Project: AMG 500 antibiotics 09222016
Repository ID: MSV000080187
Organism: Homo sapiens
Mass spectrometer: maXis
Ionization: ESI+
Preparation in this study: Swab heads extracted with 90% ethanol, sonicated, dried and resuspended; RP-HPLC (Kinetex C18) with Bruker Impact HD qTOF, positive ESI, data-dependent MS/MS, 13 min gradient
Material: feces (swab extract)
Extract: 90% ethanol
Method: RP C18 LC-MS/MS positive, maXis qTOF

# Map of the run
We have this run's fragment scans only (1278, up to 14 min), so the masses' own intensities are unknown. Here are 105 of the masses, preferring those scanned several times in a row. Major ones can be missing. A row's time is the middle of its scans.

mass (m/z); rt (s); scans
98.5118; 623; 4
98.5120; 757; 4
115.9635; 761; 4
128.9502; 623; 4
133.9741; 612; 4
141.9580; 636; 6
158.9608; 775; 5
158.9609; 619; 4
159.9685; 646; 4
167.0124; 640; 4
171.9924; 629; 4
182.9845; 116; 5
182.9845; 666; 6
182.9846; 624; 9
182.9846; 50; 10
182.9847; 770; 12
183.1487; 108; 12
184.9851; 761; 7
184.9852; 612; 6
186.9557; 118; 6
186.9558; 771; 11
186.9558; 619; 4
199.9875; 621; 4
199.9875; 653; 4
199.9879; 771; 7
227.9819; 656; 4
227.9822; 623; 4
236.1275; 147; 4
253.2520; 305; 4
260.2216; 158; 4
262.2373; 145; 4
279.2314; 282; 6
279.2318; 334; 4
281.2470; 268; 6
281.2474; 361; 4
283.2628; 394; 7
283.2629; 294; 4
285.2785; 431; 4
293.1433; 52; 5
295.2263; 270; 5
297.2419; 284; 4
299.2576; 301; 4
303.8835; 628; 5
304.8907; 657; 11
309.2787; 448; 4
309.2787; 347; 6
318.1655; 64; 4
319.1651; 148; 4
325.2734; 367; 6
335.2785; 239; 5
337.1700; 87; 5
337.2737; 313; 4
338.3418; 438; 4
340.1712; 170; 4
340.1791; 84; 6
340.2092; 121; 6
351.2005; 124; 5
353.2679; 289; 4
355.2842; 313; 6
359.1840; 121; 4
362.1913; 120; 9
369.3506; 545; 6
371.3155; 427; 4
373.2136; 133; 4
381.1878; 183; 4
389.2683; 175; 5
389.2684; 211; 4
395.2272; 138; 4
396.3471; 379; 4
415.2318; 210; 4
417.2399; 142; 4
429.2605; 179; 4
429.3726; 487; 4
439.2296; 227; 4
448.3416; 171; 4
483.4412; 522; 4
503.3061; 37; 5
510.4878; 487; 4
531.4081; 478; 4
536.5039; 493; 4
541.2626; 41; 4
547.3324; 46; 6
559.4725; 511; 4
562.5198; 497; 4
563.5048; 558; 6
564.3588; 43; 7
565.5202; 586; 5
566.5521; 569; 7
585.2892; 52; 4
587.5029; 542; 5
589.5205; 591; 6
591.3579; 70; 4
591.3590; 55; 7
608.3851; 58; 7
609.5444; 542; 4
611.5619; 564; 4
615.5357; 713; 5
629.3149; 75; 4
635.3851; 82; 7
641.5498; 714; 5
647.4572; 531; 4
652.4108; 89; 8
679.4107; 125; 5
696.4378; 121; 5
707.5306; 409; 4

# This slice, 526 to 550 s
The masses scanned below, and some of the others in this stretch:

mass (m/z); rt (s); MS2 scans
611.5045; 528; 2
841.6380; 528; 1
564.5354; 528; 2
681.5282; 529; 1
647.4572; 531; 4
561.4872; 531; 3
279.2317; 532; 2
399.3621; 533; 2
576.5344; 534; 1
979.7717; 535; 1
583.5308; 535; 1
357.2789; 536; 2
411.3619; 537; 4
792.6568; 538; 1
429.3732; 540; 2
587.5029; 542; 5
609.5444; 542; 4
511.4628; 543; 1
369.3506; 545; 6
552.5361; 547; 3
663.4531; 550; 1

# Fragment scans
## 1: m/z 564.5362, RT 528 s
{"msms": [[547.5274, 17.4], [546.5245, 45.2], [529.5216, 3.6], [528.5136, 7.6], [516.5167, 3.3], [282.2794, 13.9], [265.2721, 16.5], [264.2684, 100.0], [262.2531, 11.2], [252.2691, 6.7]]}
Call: Fragments are those of a ceramide. Mass fits Cer 18:1;O2/18:1, C36H69NO3, as [M+H]+.
Fragment ions: 262.2531 C18H32N+ | 264.2684 C18H34N+ | 282.2794 C18H36NO+ | 528.5136 C36H66NO+ (2 H2O lost) | 546.5245 C36H68NO2+ (H2O lost)

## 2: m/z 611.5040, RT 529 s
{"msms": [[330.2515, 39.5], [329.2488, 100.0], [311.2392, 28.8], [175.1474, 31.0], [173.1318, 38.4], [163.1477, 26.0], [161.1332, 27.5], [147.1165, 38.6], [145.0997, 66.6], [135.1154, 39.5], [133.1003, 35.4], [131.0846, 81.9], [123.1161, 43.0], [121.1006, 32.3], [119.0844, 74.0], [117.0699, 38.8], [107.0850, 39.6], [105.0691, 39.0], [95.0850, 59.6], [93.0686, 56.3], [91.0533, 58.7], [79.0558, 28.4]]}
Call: Ion formula probably C40H67O4+. Estimated probability 0.76.
Fragment ions: 91.0533 C7H7+ | 93.0686 C7H9+ | 95.0850 C7H11+ | 105.0691 C8H9+ | 107.0850 C8H11+ | 117.0699 C9H9+ | 119.0844 C9H11+ | 121.1006 C9H13+ | 123.1161 C9H15+ | 131.0846 C10H11+ | 133.1003 C10H13+ | 135.1154 C10H15+ | 145.0997 C11H13+ | 147.1165 C11H15+ | 163.1477 C12H19+ | 173.1318 C13H17+ | 175.1474 C13H19+

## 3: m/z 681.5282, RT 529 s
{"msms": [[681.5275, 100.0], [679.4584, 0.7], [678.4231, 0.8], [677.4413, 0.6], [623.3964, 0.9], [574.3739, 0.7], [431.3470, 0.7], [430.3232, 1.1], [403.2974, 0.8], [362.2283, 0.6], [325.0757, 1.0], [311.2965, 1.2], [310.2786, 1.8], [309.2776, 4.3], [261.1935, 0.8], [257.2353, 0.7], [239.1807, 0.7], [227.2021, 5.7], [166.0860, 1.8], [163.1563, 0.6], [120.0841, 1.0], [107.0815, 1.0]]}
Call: Ion formula probably C38H74NaO8+. This ion alone may not settle the call.

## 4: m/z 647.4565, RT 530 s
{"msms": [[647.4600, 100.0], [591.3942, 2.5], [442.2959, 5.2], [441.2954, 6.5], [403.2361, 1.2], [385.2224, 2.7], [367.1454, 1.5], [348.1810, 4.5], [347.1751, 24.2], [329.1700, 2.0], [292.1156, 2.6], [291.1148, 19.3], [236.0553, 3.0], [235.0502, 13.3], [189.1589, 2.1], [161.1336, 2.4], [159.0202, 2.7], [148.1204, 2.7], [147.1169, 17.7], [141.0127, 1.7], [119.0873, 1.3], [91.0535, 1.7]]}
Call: [M+H]+ of C42H63O3P; best candidate, uncertain: Irgafos 168, CC(C)(C)c1ccc(OP(Oc2ccc(C(C)(C)C)cc2C(C)(C)C)Oc2ccc(C(C)(C)C)cc2C(C)(C)C)c(C(C)(C)C)c1. Estimated probability 0.59. Likely class: Benzene and substituted derivatives.
Candidates for C42H63O3P [M+H]+, with the chance of each: Irgafos 168, CC(C)(C)c1ccc(OP(Oc2ccc(C(C)(C)C)cc2C(C)(C)C)Oc2ccc(C(C)(C)C)cc2C(C)(C)C)c(C(C)(C)C)c1, p=59% | tris(3,5-ditert-butylphenyl) phosphite, CC(C)(C)c1cc(OP(Oc2cc(C(C)(C)C)cc(C(C)(C)C)c2)Oc2cc(C(C)(C)C)cc(C(C)(C)C)c2)cc(C(C)(C)C)c1, p=4% | something else, p=37%
Fragment ions: 91.0535 C7H7+ | 147.1169 C11H15+ | 159.0202 C6H8O3P+ | 235.0502 C12H12O3P+ | 347.1751 C20H28O3P+ | 367.1454 C22H24O3P+ | 591.3942 C38H56O3P+ (C4H8 lost) | 647.4600 C42H64O3P+ precursor

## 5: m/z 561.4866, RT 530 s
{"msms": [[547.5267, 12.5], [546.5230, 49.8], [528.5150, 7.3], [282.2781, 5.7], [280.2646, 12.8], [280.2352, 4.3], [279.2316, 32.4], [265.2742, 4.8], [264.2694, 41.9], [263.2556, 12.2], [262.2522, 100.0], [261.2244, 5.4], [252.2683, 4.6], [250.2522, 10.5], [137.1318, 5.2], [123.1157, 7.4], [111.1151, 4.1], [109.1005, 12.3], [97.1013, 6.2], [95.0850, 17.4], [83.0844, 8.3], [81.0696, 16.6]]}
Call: Composition C36H65O4+; not identified further. A better scan would help confirm this. Much of the strong signal is not assigned to this ion.

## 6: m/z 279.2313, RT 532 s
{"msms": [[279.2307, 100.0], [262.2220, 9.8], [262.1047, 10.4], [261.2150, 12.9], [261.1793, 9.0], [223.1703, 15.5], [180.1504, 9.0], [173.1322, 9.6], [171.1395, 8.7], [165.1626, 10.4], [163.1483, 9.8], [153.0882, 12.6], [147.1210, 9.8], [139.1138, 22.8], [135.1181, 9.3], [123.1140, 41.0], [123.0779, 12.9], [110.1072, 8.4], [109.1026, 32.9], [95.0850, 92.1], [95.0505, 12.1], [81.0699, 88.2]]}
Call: Composition C18H31O2+; not identified further. Possibly formed in the source.

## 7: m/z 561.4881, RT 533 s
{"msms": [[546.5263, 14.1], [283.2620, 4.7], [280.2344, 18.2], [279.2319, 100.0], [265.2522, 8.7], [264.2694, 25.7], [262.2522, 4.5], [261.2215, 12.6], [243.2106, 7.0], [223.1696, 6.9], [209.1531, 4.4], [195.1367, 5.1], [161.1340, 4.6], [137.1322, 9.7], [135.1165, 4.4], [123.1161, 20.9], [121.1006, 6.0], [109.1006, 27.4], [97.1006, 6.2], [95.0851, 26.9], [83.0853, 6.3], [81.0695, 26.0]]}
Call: Composition C36H65O4+; not identified further. Estimated probability 1.00. Likely class: Fatty Acyls.
Fragment ions: 81.0695 C6H9+ | 83.0853 C6H11+ | 95.0851 C7H11+ | 97.1006 C7H13+ | 109.1006 C8H13+ | 121.1006 C9H13+ | 123.1161 C9H15+ | 135.1165 C10H15+ | 137.1322 C10H17+ | 195.1367 C12H19O2+ | 209.1531 C13H21O2+ | 243.2106 C18H27+ | 261.2215 C18H29O+ | 265.2522 C18H33O+ | 279.2319 C18H31O2+ | 283.2620 C18H35O2+

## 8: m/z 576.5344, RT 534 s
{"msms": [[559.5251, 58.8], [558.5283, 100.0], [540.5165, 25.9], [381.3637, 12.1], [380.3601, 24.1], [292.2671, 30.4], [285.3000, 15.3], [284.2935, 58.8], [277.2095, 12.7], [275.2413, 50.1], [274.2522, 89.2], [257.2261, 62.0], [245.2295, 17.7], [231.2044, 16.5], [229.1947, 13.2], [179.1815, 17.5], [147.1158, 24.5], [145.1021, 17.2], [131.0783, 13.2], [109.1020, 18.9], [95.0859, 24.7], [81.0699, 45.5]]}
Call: Ion formula probably C37H70NO3+.

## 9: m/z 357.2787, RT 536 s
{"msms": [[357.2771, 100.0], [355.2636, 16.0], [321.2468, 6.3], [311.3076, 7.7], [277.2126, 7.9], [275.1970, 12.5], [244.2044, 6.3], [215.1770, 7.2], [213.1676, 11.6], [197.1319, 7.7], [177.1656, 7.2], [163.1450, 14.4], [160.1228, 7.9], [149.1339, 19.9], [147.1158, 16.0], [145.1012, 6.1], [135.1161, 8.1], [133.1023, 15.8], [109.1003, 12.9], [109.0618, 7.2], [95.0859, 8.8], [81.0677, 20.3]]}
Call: Ion formula probably C24H37O2+.

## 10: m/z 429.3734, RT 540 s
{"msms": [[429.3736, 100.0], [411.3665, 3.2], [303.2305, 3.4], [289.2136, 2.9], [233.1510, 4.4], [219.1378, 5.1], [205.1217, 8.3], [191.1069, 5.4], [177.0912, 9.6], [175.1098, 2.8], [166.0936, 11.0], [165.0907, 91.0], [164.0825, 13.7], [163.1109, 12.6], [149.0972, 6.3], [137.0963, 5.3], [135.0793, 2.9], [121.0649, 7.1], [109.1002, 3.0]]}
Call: Composition C29H49O2+; not identified further. Estimated probability 0.95. Likely class: Prenol lipids.
Fragment ions: 121.0649 C8H9O+ | 137.0963 C9H13O+ | 163.1109 C11H15O+ | 164.0825 C10H12O2+• | 165.0907 C10H13O2+ | 177.0912 C11H13O2+ | 191.1069 C12H15O2+ | 205.1217 C13H17O2+ | 219.1378 C14H19O2+ | 429.3736 C29H49O2+ precursor

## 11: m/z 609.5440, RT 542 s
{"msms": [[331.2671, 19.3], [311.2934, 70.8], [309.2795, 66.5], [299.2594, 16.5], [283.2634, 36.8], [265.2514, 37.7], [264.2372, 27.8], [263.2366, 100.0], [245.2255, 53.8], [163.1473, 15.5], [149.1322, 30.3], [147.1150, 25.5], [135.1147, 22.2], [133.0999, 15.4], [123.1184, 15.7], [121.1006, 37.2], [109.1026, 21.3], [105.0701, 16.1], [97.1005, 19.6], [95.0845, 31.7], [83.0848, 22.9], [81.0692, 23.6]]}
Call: Ion formula probably C38H73O5+.
Fragment ions: 81.0692 C6H9+ | 83.0848 C6H11+ | 95.0845 C7H11+ | 97.1005 C7H13+ | 105.0701 C8H9+ | 121.1006 C9H13+ | 133.0999 C10H13+ | 149.1322 C11H17+ | 163.1473 C12H19+ | 245.2255 C18H29+ | 263.2366 C18H31O+ | 265.2514 C18H33O+ | 283.2634 C18H35O2+ | 311.2934 C20H39O2+

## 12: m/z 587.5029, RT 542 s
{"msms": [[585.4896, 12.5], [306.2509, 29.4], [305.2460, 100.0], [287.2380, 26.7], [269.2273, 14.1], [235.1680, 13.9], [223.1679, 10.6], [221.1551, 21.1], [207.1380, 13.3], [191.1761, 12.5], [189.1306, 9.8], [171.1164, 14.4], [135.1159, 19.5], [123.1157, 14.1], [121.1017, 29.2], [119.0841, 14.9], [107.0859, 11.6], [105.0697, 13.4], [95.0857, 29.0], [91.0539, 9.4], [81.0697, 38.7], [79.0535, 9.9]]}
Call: Composition C38H67O4+; not identified further. Estimated probability 0.99. Likely class: Fatty Acyls.
Fragment ions: 79.0535 C6H7+ | 81.0697 C6H9+ | 91.0539 C7H7+ | 95.0857 C7H11+ | 105.0697 C8H9+ | 107.0859 C8H11+ | 121.1017 C9H13+ | 123.1157 C9H15+ | 135.1159 C10H15+ | 171.1164 C13H15+ | 207.1380 C13H19O2+ | 223.1679 C14H23O2+ | 235.1680 C15H23O2+ | 305.2460 C20H33O2+

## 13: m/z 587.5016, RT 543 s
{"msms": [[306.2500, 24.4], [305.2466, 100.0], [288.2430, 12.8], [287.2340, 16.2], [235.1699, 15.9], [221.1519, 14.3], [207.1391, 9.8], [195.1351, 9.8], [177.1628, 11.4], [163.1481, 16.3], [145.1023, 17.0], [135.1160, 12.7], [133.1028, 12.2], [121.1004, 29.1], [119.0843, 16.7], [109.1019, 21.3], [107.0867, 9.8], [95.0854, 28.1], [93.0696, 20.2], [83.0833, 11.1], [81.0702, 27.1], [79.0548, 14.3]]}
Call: Composition C38H67O4+; not identified further. Estimated probability 0.98.
Fragment ions: 79.0548 C6H7+ | 81.0702 C6H9+ | 93.0696 C7H9+ | 95.0854 C7H11+ | 119.0843 C9H11+ | 121.1004 C9H13+ | 135.1160 C10H15+ | 163.1481 C12H19+ | 177.1628 C13H21+ | 221.1519 C14H21O2+ | 288.2430 C20H32O+• | 305.2466 C20H33O2+

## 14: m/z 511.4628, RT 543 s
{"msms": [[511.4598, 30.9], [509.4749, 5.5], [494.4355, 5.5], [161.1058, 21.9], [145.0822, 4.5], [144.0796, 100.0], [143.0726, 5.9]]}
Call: Likely tryptamine-C24:0, CCCCCCCCCCCCCCCCCCCCCCCC(=O)NCCc1c[nH]c2ccccc12 or a close isomer (C34H58N2O, [M+H]+). Estimated probability 0.71. Likely class: Indoles and derivatives.
Fragment ions: 144.0796 C10H10N+ | 161.1058 C10H13N2+ | 494.4355 C34H56NO+ (NH3 lost) | 511.4598 C34H59N2O+ precursor

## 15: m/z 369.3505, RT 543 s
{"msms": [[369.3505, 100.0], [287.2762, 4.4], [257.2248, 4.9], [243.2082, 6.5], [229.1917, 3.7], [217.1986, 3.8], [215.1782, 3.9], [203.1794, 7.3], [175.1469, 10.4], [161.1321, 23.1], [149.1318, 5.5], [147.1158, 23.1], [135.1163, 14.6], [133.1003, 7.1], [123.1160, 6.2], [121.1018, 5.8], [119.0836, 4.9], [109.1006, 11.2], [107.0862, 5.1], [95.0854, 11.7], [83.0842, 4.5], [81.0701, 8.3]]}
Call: Composition C27H45+; not identified further. Estimated probability 1.00. Likely class: Steroids and steroid derivatives.
Fragment ions: 81.0701 C6H9+ | 95.0854 C7H11+ | 109.1006 C8H13+ | 123.1160 C9H15+ | 133.1003 C10H13+ | 135.1163 C10H15+ | 147.1158 C11H15+ | 149.1318 C11H17+ | 161.1321 C12H17+ | 175.1469 C13H19+ (C14H26 lost) | 203.1794 C15H23+ (C12H22 lost) | 215.1782 C16H23+ (C11H22 lost) | 257.2248 C19H29+ (C8H16 lost) | 369.3505 C27H45+ precursor

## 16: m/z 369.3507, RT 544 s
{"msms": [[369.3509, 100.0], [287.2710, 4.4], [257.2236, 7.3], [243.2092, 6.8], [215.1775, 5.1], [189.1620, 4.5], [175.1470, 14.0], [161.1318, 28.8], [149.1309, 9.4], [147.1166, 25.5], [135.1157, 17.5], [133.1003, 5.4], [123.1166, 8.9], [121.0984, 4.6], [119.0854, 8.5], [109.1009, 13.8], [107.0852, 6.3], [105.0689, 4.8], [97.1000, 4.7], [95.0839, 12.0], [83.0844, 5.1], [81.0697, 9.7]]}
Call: Composition C27H45+; not identified further. Estimated probability 1.00. Likely class: Steroids and steroid derivatives.
Fragment ions: 81.0697 C6H9+ | 83.0844 C6H11+ | 97.1000 C7H13+ | 105.0689 C8H9+ | 107.0852 C8H11+ | 109.1009 C8H13+ | 119.0854 C9H11+ | 123.1166 C9H15+ | 133.1003 C10H13+ | 135.1157 C10H15+ | 147.1166 C11H15+ | 161.1318 C12H17+ | 175.1470 C13H19+ (C14H26 lost) | 243.2092 C18H27+ (C9H18 lost) | 287.2710 C21H35+ (C6H10 lost) | 369.3509 C27H45+ precursor

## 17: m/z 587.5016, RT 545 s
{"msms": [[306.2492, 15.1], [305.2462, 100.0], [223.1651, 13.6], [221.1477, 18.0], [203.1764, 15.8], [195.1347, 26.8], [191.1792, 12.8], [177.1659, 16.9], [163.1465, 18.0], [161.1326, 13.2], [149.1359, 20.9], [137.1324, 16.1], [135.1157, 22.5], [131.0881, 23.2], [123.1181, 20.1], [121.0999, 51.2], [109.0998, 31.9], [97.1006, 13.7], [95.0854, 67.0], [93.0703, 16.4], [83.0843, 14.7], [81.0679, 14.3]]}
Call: Ion formula probably C38H67O4+. Estimated probability 0.80.
Fragment ions: 83.0843 C6H11+ | 93.0703 C7H9+ | 95.0854 C7H11+ | 97.1006 C7H13+ | 109.0998 C8H13+ | 121.0999 C9H13+ | 135.1157 C10H15+ | 137.1324 C10H17+ | 161.1326 C12H17+ | 191.1792 C14H23+ | 305.2462 C20H33O2+

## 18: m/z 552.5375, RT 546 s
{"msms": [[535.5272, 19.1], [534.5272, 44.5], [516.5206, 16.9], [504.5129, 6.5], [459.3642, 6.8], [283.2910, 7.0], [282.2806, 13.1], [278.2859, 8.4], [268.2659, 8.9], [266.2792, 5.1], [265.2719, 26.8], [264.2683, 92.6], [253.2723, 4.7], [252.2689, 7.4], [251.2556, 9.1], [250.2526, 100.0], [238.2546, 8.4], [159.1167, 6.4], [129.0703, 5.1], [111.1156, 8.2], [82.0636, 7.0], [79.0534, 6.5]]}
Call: Ion formula probably C35H70NO3+. A better scan would help confirm this. Estimated probability 0.54.
Fragment ions: 79.0534 C6H7+ | 111.1156 C8H15+ | 129.0703 C10H9+ | 159.1167 C12H15+ | 250.2526 C17H32N+ | 252.2689 C17H34N+ | 264.2683 C18H34N+ | 504.5129 C34H66NO+ (CH4O2 lost)

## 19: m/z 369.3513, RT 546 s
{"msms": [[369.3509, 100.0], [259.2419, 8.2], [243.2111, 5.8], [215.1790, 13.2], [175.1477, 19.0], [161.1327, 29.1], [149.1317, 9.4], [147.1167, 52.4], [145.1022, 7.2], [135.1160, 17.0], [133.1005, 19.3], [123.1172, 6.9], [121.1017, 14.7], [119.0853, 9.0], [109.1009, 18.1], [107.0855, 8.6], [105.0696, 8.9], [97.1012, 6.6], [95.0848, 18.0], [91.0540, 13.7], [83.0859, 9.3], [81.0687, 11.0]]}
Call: [M+H-H2O]+ of C27H46O; best candidate, uncertain: Cholesterol, CC(C)CCCC(C)C1CCC2C3CC=C4CC(O)CCC4(C)C3CCC12C. Estimated probability 0.59. Likely class: Steroids and steroid derivatives.
Candidates for C27H46O [M+H-H2O]+, with the chance of each: Cholesterol, CC(C)CCCC(C)C1CCC2C3CC=C4CC(O)CCC4(C)C3CCC12C, p=59% | something else, p=41%
Fragment ions: 81.0687 C6H9+ | 83.0859 C6H11+ | 91.0540 C7H7+ | 95.0848 C7H11+ | 97.1012 C7H13+ | 105.0696 C8H9+ | 107.0855 C8H11+ | 109.1009 C8H13+ | 119.0853 C9H11+ | 121.1017 C9H13+ | 123.1172 C9H15+ | 133.1005 C10H13+ | 135.1160 C10H15+ | 147.1167 C11H15+ | 149.1317 C11H17+ | 161.1327 C12H17+ | 175.1477 C13H19+ (C14H26 lost) | 215.1790 C16H23+ (C11H22 lost) | 259.2419 C19H31+ (C8H14 lost) | 369.3509 C27H45+ precursor

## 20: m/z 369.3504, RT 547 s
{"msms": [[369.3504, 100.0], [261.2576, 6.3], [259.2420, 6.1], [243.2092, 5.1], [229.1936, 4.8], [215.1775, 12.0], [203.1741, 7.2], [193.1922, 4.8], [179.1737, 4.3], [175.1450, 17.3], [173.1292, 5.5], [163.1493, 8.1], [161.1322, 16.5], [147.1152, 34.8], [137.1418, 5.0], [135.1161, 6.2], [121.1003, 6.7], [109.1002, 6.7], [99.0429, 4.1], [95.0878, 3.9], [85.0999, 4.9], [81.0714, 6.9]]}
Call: Composition C27H45+; not identified further.

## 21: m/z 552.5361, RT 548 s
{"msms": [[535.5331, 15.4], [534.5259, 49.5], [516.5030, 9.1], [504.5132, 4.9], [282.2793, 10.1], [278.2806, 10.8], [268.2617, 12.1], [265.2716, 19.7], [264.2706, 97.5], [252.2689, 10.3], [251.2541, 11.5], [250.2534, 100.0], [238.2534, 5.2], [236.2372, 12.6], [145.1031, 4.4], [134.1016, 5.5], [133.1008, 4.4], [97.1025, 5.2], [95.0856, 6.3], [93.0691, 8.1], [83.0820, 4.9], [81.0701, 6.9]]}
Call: Ion formula probably C35H70NO3+. A better scan would help confirm this.

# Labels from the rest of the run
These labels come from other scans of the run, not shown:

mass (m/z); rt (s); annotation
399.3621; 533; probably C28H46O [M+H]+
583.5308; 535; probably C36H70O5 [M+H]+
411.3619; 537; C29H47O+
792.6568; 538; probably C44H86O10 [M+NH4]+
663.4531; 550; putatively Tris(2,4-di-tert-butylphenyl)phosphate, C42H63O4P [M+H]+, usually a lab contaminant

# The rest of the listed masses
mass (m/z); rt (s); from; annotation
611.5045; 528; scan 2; tentatively C40H67O4+
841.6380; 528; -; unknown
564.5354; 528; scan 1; Cer 18:1;O2/18:1, C36H69NO3 [M+H]+
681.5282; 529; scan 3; tentatively C38H74NaO8+
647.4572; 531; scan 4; tentatively Irgafos 168, C42H63O3P [M+H]+, usually a lab contaminant
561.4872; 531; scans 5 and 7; probably C36H65O4+ (the spectrum may be mixed)
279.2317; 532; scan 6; probably C18H31O2+
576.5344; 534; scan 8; tentatively C37H70NO3+
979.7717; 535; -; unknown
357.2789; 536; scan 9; tentatively C24H37O2+
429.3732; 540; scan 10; C29H49O2+
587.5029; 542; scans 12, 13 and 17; C38H67O4+
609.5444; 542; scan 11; tentatively C38H73O5+
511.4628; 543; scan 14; likely tryptamine-C24:0 or an isomer, C34H58N2O [M+H]+
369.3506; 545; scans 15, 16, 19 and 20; tentatively Cholesterol, C27H46O [M+H-H2O]+
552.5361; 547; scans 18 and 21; tentatively C35H70NO3+